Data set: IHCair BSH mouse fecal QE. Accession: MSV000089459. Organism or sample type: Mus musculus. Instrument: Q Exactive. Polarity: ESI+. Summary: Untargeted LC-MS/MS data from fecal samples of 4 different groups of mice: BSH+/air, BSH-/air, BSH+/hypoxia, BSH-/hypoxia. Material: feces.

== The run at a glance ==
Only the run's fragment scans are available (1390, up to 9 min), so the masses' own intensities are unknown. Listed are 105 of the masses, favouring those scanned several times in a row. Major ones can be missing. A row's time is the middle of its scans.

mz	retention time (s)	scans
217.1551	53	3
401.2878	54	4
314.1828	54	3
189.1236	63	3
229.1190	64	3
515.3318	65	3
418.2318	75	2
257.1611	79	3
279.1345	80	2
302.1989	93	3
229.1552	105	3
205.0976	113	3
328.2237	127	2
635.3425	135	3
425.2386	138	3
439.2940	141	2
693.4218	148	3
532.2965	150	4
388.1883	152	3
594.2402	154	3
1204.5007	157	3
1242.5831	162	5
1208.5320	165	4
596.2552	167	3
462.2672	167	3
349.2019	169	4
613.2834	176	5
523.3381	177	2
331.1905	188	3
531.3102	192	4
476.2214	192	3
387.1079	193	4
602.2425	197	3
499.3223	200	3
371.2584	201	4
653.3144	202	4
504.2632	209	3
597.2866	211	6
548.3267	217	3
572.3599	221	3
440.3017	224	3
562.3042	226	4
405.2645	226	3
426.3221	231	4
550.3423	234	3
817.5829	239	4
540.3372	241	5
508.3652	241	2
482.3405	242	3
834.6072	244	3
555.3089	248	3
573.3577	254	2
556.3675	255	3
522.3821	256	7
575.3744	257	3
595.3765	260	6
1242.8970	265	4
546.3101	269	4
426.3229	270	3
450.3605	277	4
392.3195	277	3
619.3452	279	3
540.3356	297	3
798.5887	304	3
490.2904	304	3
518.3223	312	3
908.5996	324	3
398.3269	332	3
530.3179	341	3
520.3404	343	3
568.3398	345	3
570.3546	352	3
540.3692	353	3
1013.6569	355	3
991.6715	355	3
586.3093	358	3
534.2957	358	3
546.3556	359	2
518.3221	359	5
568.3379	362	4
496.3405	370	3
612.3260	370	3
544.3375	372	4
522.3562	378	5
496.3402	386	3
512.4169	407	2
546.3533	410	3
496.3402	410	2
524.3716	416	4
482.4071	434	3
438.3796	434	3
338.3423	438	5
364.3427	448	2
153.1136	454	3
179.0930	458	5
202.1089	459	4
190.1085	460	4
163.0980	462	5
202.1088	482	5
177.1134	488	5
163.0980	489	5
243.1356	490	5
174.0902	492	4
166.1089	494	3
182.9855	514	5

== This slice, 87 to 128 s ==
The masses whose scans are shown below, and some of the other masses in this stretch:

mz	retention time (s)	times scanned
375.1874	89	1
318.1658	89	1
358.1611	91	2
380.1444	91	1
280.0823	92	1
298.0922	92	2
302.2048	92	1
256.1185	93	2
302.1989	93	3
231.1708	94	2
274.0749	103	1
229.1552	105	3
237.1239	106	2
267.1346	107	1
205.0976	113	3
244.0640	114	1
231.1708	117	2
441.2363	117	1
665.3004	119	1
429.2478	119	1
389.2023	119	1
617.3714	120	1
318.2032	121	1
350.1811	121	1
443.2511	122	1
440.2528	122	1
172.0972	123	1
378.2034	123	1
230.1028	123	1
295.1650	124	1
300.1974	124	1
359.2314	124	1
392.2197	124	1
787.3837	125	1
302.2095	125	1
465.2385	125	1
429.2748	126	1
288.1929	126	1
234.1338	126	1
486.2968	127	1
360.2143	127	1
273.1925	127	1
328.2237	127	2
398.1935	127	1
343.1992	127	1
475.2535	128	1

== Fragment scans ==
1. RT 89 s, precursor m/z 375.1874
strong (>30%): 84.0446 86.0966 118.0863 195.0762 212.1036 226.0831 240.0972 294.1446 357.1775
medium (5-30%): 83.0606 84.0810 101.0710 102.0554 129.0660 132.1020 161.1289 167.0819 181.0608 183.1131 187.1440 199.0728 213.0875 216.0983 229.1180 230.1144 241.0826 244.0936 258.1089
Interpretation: [M+H]+ of C15H26N4O7; a weak lead is Gln-Glu-Val, CC(C)C(NC(=O)C(CCC(=O)O)NC(=O)C(N)CCC(N)=O)C(=O)O or something close to it. Confidence 0.50.
Fragment ions:
  357.1775 C15H25N4O6+
  294.1446 C14H20N3O4+
  258.1089 C10H16N3O5+
  244.0936 C9H14N3O5+
  241.0826 C10H13N2O5+
  240.0972 C10H14N3O4+
  230.1144 C9H16N3O4+
  229.1180 C10H17N2O4+
  226.0831 C9H12N3O4+
  216.0983 C8H14N3O4+
  213.0875 C9H13N2O4+
  212.1036 C9H14N3O3+
  195.0762 C9H11N2O3+
  187.1440 C9H19N2O2+
  183.1131 C9H15N2O2+
  181.0608 C8H9N2O3+
  167.0819 C8H11N2O2+
  161.1289 C7H17N2O2+
  132.1020 C6H14NO2+
  129.0660 C5H9N2O2+
  118.0863 C5H12NO2+
  102.0554 C4H8NO2+
  101.0710 C4H9N2O+
  86.0966 C5H12N+
  84.0810 C5H10N+
  84.0446 C4H6NO+
  83.0606 C4H7N2+
Chance of each structure for C15H26N4O7 [M+H]+:
  Gln-Glu-Val, CC(C)C(NC(=O)C(CCC(=O)O)NC(=O)C(N)CCC(N)=O)C(=O)O, p=0.24
  Glu-Gln-Val, CC(C)C(NC(=O)C(CCC(N)=O)NC(=O)C(N)CCC(=O)O)C(=O)O, p=0.09
  not listed, p=0.67

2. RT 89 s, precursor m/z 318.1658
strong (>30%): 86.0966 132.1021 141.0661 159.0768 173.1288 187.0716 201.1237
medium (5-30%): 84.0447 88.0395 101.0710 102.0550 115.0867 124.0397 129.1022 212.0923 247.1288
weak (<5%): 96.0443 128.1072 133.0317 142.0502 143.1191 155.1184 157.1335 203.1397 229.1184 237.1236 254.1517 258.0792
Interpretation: Ion C13H24N3O6+, likely [M+H]+ of C13H23N3O6; structure open. Confidence 1.00.
Fragment ions:
  247.1288 C10H19N2O5+
  212.0923 C10H14NO4+
  203.1397 C9H19N2O3+
  201.1237 C9H17N2O3+
  187.0716 C7H11N2O4+
  173.1288 C8H17N2O2+
  159.0768 C6H11N2O3+
  142.0502 C6H8NO3+
  141.0661 C6H9N2O2+
  132.1021 C6H14NO2+
  129.1022 C6H13N2O+
  128.1072 C7H14NO+
  124.0397 C6H6NO2+
  115.0867 C5H11N2O+
  102.0550 C4H8NO2+
  101.0710 C4H9N2O+
  96.0443 C5H6NO+
  88.0395 C3H6NO2+
  86.0966 C5H12N+
  84.0447 C4H6NO+

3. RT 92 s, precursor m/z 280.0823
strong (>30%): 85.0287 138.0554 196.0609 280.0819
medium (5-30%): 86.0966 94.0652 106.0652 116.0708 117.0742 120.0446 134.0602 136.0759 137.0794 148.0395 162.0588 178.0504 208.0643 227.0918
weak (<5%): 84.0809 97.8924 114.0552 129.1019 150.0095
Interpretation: The ion is C13H14NO6+. This ion alone may not settle the call. Confidence 0.91.
Fragment ions:
  280.0819 C13H14NO6+ precursor
  196.0609 C9H10NO4+
  178.0504 C9H8NO3+
  148.0395 C8H6NO2+
  138.0554 C7H8NO2+
  136.0759 C8H10NO+
  134.0602 C8H8NO+
  120.0446 C7H6NO+
  116.0708 C5H10NO2+
  114.0552 C5H8NO2+
  106.0652 C7H8N+
  94.0652 C6H8N+
  85.0287 C4H5O2+
  84.0809 C5H10N+

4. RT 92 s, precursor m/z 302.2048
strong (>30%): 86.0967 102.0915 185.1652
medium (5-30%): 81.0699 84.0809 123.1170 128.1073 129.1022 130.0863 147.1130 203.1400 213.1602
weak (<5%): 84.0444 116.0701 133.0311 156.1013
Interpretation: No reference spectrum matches. No confident formula. By mass alone: 147.1130 C6H15N2O2+, 102.0915 C5H12NO+, 86.0967 C5H12N+, 84.0809 C5H10N+, 81.0699 C6H9+. Often a marker: 86.0967 (leucine or isoleucine immonium), 84.0809 (lysine or pipecolate immonium); isomers are possible.

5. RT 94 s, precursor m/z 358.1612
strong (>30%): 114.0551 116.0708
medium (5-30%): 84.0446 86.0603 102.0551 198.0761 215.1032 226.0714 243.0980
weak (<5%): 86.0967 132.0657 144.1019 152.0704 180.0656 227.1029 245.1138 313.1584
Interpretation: Comes out with scan 1, and together they fit one molecule, C15H26N4O7, as [M+H]+ there and [M+H-NH3]+ here. So this ion is probably C15H24N3O7+.
Fragment ions:
  243.0980 C10H15N2O5+
  226.0714 C10H12NO5+
  215.1032 C9H15N2O4+
  198.0761 C9H12NO4+
  132.0657 C5H10NO3+
  116.0708 C5H10NO2+
  114.0551 C5H8NO2+
  102.0551 C4H8NO2+
  86.0603 C4H8NO+
  84.0446 C4H6NO+

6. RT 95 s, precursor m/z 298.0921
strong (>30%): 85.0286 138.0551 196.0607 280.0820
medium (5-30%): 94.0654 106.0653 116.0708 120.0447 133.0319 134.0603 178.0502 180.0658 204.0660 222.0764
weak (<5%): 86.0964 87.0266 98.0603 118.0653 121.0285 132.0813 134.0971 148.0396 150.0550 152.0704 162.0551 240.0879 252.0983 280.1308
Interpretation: Ion C13H16NO7+, likely [M+H]+ of C13H15NO7; structure open. Confidence 0.78.
Fragment ions:
  280.0820 C13H14NO6+
  222.0764 C11H12NO4+
  204.0660 C11H10NO3+
  196.0607 C9H10NO4+
  180.0658 C9H10NO3+
  178.0502 C9H8NO3+
  138.0551 C7H8NO2+
  134.0603 C8H8NO+
  120.0447 C7H6NO+
  118.0653 C8H8N+
  116.0708 C5H10NO2+
  106.0653 C7H8N+
  94.0654 C6H8N+
  85.0286 C4H5O2+

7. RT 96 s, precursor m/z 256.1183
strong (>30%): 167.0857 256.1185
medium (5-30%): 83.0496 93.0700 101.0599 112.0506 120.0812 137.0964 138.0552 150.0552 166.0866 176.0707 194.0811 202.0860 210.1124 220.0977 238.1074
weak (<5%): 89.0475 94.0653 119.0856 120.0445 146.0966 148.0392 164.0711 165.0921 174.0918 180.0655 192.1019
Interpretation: Ion C12H18NO5+, likely [M+H]+ of C12H17NO5; structure open. Confidence 0.86.
Fragment ions:
  256.1185 C12H18NO5+ precursor
  238.1074 C12H16NO4+
  220.0977 C12H14NO3+
  210.1124 C11H16NO3+
  202.0860 C12H12NO2+
  194.0811 C10H12NO3+
  192.1019 C11H14NO2+
  180.0655 C9H10NO3+
  176.0707 C10H10NO2+
  174.0918 C11H12NO+
  166.0866 C9H12NO2+
  165.0921 C10H13O2+
  164.0711 C9H10NO2+
  150.0552 C8H8NO2+
  146.0966 C10H12N+
  138.0552 C7H8NO2+
  137.0964 C9H13O+
  120.0812 C8H10N+
  120.0445 C7H6NO+
  119.0856 C9H11+
  101.0599 C5H9O2+
  94.0653 C6H8N+
  93.0700 C7H9+
  83.0496 C5H7O+

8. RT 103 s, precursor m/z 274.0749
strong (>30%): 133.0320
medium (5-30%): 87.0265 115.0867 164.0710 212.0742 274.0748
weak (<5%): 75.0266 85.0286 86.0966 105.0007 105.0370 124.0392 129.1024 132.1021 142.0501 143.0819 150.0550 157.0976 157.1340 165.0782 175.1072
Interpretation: Tentative composition C11H16NO5S+. Confidence 0.77.
Fragment ions:
  274.0748 C11H16NO5S+ precursor
  212.0742 C10H14NO2S+
  164.0710 C9H10NO2+
  133.0320 C5H9O2S+
  87.0265 C4H7S+
  86.0966 C5H12N+

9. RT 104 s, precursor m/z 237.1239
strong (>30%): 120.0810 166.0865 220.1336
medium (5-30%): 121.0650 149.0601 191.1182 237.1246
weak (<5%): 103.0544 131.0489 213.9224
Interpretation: Ion C12H17N2O3+, likely [M+H]+ of C12H16N2O3; structure open. Confidence 0.97.
Fragment ions:
  237.1246 C12H17N2O3+ precursor
  191.1182 C11H15N2O+
  166.0865 C9H12NO2+
  149.0601 C9H9O2+
  121.0650 C8H9O+
  120.0810 C8H10N+
Chance of each structure for C12H16N2O3 [M+H]+:
  Ala-phe, CC(N)C(=O)NC(Cc1ccccc1)C(=O)O, p=0.16
  beta-Ala-Phe, NCCC(=O)NC(Cc1ccccc1)C(=O)O, p=0.10
  2-[[2-(methylamino)acetyl]amino]-3-phenylpropanoic acid, CNCC(=O)NC(Cc1ccccc1)C(=O)O (in silico), p=0.03
  not listed, p=0.71

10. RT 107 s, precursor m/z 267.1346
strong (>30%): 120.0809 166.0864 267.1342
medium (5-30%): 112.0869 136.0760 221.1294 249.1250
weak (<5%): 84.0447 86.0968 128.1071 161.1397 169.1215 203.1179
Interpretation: [M+H]+ of C13H18N2O4; probably H-Thr-Phe-OH, CC(O)C(N)C(=O)NC(Cc1ccccc1)C(=O)O or a near isomer. Confidence 0.85.
Fragment ions:
  267.1342 C13H19N2O4+ precursor
  249.1250 C13H17N2O3+
  221.1294 C12H17N2O2+
  203.1179 C12H15N2O+
  166.0864 C9H12NO2+
  136.0760 C8H10NO+
  120.0809 C8H10N+
  84.0447 C4H6NO+

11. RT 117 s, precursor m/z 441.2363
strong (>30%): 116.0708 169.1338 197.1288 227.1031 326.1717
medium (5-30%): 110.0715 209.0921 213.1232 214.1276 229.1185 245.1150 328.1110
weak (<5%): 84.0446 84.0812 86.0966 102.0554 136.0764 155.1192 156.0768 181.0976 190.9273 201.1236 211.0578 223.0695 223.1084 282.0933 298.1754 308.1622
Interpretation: Ion C20H33N4O7+, likely [M+H]+ of C20H32N4O7; structure open. Confidence 0.99. Likely class: Polypeptides.
Fragment ions:
  326.1717 C15H24N3O5+
  229.1185 C10H17N2O4+
  227.1031 C10H15N2O4+
  213.1232 C10H17N2O3+
  209.0921 C10H13N2O3+
  197.1288 C10H17N2O2+
  181.0976 C9H13N2O2+
  169.1338 C9H17N2O+
  116.0708 C5H10NO2+
  110.0715 C5H8N3+
  84.0812 C5H10N+
Chance of each structure for C20H32N4O7 [M+H]+:
  CC(C)C(NC(=O)C1CCCN1)C(=O)NC(CCC(=O)O)C(=O)N1CCCC1C(=O)O (in silico), p=0.22
  not listed, p=0.78

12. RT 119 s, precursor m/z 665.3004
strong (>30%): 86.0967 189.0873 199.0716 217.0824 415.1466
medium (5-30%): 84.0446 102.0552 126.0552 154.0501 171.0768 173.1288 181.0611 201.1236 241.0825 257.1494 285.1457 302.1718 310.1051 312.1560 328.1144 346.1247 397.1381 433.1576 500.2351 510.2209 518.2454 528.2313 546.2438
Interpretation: Ion C26H45N6O14+, likely [M+H]+ of C26H44N6O14; structure open. Confidence 0.97.
Fragment ions:
  328.1144 C13H18N3O7+
  312.1560 C14H22N3O5+
  302.1718 C13H24N3O5+
  257.1494 C12H21N2O4+
  217.0824 C8H13N2O5+
  201.1236 C9H17N2O3+
  199.0716 C8H11N2O4+
  189.0873 C7H13N2O4+
  181.0611 C8H9N2O3+
  173.1288 C8H17N2O2+
  171.0768 C7H11N2O3+
  154.0501 C7H8NO3+
  126.0552 C6H8NO2+
  102.0552 C4H8NO2+
  86.0967 C5H12N+
  84.0446 C4H6NO+

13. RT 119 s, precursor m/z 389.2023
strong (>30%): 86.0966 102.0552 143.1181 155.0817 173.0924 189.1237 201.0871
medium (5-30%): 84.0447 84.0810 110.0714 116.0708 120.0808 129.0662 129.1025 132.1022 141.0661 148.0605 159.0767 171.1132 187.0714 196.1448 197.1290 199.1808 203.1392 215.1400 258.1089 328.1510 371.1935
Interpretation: Ion C16H29N4O7+, likely [M+H]+ of C16H28N4O7; structure open. This scan alone may not settle the call. Confidence 0.83.
Fragment ions:
  371.1935 C16H27N4O6+
  328.1510 C14H22N3O6+
  258.1089 C10H16N3O5+
  215.1400 C10H19N2O3+
  203.1392 C9H19N2O3+
  201.0871 C8H13N2O4+
  199.1808 C11H23N2O+
  197.1290 C10H17N2O2+
  196.1448 C10H18N3O+
  189.1237 C8H17N2O3+
  187.0714 C7H11N2O4+
  173.0924 C7H13N2O3+
  171.1132 C8H15N2O2+
  159.0767 C6H11N2O3+
  155.0817 C7H11N2O2+
  148.0605 C5H10NO4+
  143.1181 C7H15N2O+
  141.0661 C6H9N2O2+
  132.1022 C6H14NO2+
  129.1025 C6H13N2O+
  129.0662 C5H9N2O2+
  120.0808 C8H10N+
  116.0708 C5H10NO2+
  110.0714 C5H8N3+
  102.0552 C4H8NO2+
  86.0966 C5H12N+
  84.0810 C5H10N+
  84.0447 C4H6NO+

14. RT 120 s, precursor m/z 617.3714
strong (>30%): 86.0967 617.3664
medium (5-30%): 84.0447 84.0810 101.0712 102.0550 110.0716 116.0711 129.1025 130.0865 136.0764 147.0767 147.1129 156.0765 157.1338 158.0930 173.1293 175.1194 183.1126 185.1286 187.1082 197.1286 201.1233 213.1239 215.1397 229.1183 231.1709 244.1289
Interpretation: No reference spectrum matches. No confident formula. By mass alone: 157.1338 C8H17N2O+, 156.0765 C6H10N3O2+, 147.1129 C6H15N2O2+, 147.0767 C5H11N2O3+, 136.0764 C8H10NO+, 130.0865 C6H12NO2+, 129.1025 C6H13N2O+, 116.0711 C5H10NO2+, 102.0550 C4H8NO2+, 101.0712 C4H9N2O+, 86.0967 C5H12N+, 84.0810 C5H10N+, 84.0447 C4H6NO+. Often a marker: 136.0764 (tyrosine immonium), 86.0967 (leucine or isoleucine immonium), 84.0810 (lysine or pipecolate immonium); isomers are possible.

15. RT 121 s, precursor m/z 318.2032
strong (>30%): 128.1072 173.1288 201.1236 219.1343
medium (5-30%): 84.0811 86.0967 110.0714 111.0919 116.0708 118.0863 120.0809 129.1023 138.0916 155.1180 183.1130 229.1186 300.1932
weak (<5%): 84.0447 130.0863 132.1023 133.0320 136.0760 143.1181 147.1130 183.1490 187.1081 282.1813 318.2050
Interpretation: Ion C14H28N3O5+, likely [M+H]+ of C14H27N3O5; structure open. Confidence 1.00.
Fragment ions:
  318.2050 C14H28N3O5+ precursor
  300.1932 C14H26N3O4+
  229.1186 C10H17N2O4+
  219.1343 C9H19N2O4+
  201.1236 C9H17N2O3+
  183.1130 C9H15N2O2+
  173.1288 C8H17N2O2+
  155.1180 C8H15N2O+
  138.0916 C8H12NO+
  129.1023 C6H13N2O+
  128.1072 C7H14NO+
  120.0809 C8H10N+
  118.0863 C5H12NO2+
  116.0708 C5H10NO2+
  111.0919 C6H11N2+
  110.0714 C5H8N3+
  86.0967 C5H12N+
  84.0811 C5H10N+
Chance of each structure for C14H27N3O5 [M+H]+:
  Val-Thr-Val, CC(C)C(N)C(=O)NC(C(=O)NC(C(=O)O)C(C)C)C(C)O, p=0.24
  not listed, p=0.76

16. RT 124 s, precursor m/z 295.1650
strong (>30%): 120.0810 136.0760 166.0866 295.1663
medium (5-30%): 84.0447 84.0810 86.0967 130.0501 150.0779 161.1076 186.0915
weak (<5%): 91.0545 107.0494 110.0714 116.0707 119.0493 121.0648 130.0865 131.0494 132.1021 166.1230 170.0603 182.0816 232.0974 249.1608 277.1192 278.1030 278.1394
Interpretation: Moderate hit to H-Tyr-Leu-OH, CC(C)CC(NC(=O)C(N)Cc1ccc(O)cc1)C(=O)O; C15H22N2O4 as [M+H]+. The formula is firmer than the structure.
Fragment ions:
  295.1663 C15H23N2O4+ precursor
  278.1394 C15H20NO4+
  249.1608 C14H21N2O2+
  166.0866 C9H12NO2+
  136.0760 C8H10NO+
  132.1021 C6H14NO2+
  130.0865 C6H12NO2+
  121.0648 C8H9O+
  120.0810 C8H10N+
  119.0493 C8H7O+
  91.0545 C7H7+
  86.0967 C5H12N+
  84.0810 C5H10N+
  84.0447 C4H6NO+

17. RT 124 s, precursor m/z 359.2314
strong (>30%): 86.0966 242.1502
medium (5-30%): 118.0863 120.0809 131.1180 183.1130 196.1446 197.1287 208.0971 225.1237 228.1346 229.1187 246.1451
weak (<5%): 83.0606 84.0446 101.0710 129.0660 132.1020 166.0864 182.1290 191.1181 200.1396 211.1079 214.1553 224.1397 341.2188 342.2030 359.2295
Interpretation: Ion C16H31N4O5+, likely [M+H]+ of C16H30N4O5; structure open. Confidence 1.00.
Fragment ions:
  359.2295 C16H31N4O5+ precursor
  341.2188 C16H29N4O4+
  246.1451 C10H20N3O4+
  242.1502 C11H20N3O3+
  229.1187 C10H17N2O4+
  228.1346 C10H18N3O3+
  225.1237 C11H17N2O3+
  214.1553 C10H20N3O2+
  197.1287 C10H17N2O2+
  196.1446 C10H18N3O+
  183.1130 C9H15N2O2+
  182.1290 C9H16N3O+
  131.1180 C6H15N2O+
  120.0809 C8H10N+
  118.0863 C5H12NO2+
  86.0966 C5H12N+
  84.0446 C4H6NO+
Chance of each structure for C16H30N4O5 [M+H]+:
  Ile-Gln-Val, CCC(C)C(N)C(=O)NC(CCC(N)=O)C(=O)NC(C(=O)O)C(C)C, p=0.19
  Leu-Gln-Val, CC(C)CC(N)C(=O)NC(CCC(N)=O)C(=O)NC(C(=O)O)C(C)C, p=0.11
  not listed, p=0.70

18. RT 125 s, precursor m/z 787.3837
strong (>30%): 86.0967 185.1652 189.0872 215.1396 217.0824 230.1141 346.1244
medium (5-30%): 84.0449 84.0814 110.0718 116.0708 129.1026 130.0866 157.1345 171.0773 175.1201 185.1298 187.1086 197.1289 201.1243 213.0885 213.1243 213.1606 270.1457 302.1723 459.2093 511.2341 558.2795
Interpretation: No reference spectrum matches. No confident formula. By mass alone: 157.1345 C8H17N2O+, 130.0866 C6H12NO2+, 129.1026 C6H13N2O+, 116.0708 C5H10NO2+, 86.0967 C5H12N+, 84.0814 C5H10N+, 84.0449 C4H6NO+. Often a marker: 86.0967 (leucine or isoleucine immonium), 84.0814 (lysine or pipecolate immonium); isomers are possible.

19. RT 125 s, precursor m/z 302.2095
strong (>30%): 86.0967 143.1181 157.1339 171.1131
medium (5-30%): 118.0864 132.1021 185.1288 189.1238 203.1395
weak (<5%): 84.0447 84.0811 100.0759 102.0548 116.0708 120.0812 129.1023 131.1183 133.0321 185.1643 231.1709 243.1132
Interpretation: Ion C14H28N3O4+, likely [M+H]+ of C14H27N3O4; structure open. Confidence 1.00.
Fragment ions:
  203.1395 C9H19N2O3+
  189.1238 C8H17N2O3+
  185.1288 C9H17N2O2+
  171.1131 C8H15N2O2+
  157.1339 C8H17N2O+
  143.1181 C7H15N2O+
  132.1021 C6H14NO2+
  118.0864 C5H12NO2+
  86.0967 C5H12N+
Chance of each structure for C14H27N3O4 [M+H]+:
  Ala-Val-Leu, CC(C)CC(NC(=O)C(NC(=O)C(C)N)C(C)C)C(=O)O, p=0.09
  Ala-Val-Ile, CCC(C)C(NC(=O)C(NC(=O)C(C)N)C(C)C)C(=O)O, p=0.06
  not listed, p=0.85

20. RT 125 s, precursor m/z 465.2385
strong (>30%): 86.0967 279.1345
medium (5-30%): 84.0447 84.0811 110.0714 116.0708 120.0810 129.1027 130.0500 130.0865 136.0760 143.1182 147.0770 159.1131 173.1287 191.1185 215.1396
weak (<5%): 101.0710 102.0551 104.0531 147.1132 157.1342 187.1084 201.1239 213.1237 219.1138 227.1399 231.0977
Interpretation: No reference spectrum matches. Formula candidates: C27H33N2O5+ 0.64. Top candidate: [M+H]+ of C27H32N2O5. If C27H33N2O5+: assigned ions: 279.1345 C14H19N2O4+, 227.1399 C11H19N2O3+, 215.1396 C10H19N2O3+, 213.1237 C10H17N2O3+, 201.1239 C9H17N2O3+, 191.1185 C11H15N2O+, 187.1084 C8H15N2O3+, 173.1287 C8H17N2O2+, 159.1131 C7H15N2O2+, 157.1342 C8H17N2O+, 147.1132 C6H15N2O2+, 147.0770 C5H11N2O3+, 143.1182 C7H15N2O+, 136.0760 C8H10NO+, 130.0865 C6H12NO2+, 130.0500 C5H8NO3+, 129.1027 C6H13N2O+, 120.0810 C8H10N+, 116.0708 C5H10NO2+, 86.0967 C5H12N+, 84.0811 C5H10N+, 84.0447 C4H6NO+.

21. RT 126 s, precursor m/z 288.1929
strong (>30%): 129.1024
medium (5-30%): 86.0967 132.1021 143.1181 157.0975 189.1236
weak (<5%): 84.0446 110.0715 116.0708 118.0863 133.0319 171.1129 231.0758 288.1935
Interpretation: Ion C13H26N3O4+, likely [M+H]+ of C13H25N3O4; structure open. Confidence 0.96. Likely class: Carboxylic acids and derivatives.
Fragment ions:
  288.1935 C13H26N3O4+ precursor
  189.1236 C8H17N2O3+
  157.0975 C7H13N2O2+
  143.1181 C7H15N2O+
  132.1021 C6H14NO2+
  129.1024 C6H13N2O+
  86.0967 C5H12N+
Chance of each structure for C13H25N3O4 [M+H]+:
  Gly-Val-Leu, CC(C)CC(NC(=O)C(NC(=O)CN)C(C)C)C(=O)O, p=0.32
  Gly-Val-Ile, CCC(C)C(NC(=O)C(NC(=O)CN)C(C)C)C(=O)O, p=0.07
  not listed, p=0.61

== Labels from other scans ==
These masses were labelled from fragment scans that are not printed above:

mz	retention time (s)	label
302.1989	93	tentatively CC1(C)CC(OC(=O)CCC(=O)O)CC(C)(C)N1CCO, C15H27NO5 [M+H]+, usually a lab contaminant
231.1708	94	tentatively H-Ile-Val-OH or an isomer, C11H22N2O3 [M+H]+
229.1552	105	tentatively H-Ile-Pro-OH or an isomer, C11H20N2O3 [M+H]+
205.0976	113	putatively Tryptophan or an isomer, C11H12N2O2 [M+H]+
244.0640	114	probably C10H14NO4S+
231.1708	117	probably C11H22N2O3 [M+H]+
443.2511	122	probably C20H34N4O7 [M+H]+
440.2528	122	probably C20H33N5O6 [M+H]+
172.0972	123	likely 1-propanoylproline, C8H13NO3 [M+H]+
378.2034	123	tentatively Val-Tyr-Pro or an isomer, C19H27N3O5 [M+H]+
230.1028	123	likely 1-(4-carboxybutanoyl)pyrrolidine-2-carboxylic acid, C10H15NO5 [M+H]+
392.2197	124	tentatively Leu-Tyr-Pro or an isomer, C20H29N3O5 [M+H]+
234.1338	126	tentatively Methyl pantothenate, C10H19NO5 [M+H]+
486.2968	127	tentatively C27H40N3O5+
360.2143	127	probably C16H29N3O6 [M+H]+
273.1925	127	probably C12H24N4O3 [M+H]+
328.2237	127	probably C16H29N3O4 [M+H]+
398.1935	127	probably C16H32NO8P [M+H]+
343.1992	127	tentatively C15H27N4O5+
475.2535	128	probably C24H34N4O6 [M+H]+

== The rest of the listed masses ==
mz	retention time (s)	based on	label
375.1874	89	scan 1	tentatively Gln-Glu-Val or an isomer, C15H26N4O7 [M+H]+
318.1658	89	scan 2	probably C13H23N3O6 [M+H]+
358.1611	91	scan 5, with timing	probably [M+H-NH3]+ of the molecule that gives 375.1874 (tentatively Gln-Glu-Val or an isomer)
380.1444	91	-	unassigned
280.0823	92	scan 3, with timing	probably [M+H-H2O]+ of the molecule that gives 298.0922 (C13H15NO7)
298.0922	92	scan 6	probably C13H15NO7 [M+H]+
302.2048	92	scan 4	unassigned
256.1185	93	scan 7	probably C12H17NO5 [M+H]+
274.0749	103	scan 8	tentatively C11H16NO5S+
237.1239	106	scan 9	probably C12H16N2O3 [M+H]+
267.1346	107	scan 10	likely H-Thr-Phe-OH or an isomer, C13H18N2O4 [M+H]+
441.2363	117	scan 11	probably C20H32N4O7 [M+H]+
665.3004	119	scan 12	probably C26H44N6O14 [M+H]+
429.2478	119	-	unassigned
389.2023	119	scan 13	probably C16H28N4O7 [M+H]+
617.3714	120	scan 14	unassigned
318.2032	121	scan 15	probably C14H27N3O5 [M+H]+
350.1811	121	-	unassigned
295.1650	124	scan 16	tentatively H-Tyr-Leu-OH or an isomer, C15H22N2O4 [M+H]+
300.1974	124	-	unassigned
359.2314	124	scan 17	probably C16H30N4O5 [M+H]+
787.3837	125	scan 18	unassigned
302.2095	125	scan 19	probably C14H27N3O4 [M+H]+
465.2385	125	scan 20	unassigned
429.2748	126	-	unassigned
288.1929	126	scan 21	probably C13H25N3O4 [M+H]+

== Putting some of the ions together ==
- At 89 s, 2 masses probably come from one molecule, tentatively Gln-Glu-Val or an isomer (C15H26N4O7): 375.1874 [M+H]+ and 358.1611 [M+H-NH3]+.
- At 92 s, 2 masses probably come from one molecule, C13H15NO7: 298.0922 [M+H]+ and 280.0823 [M+H-H2O]+.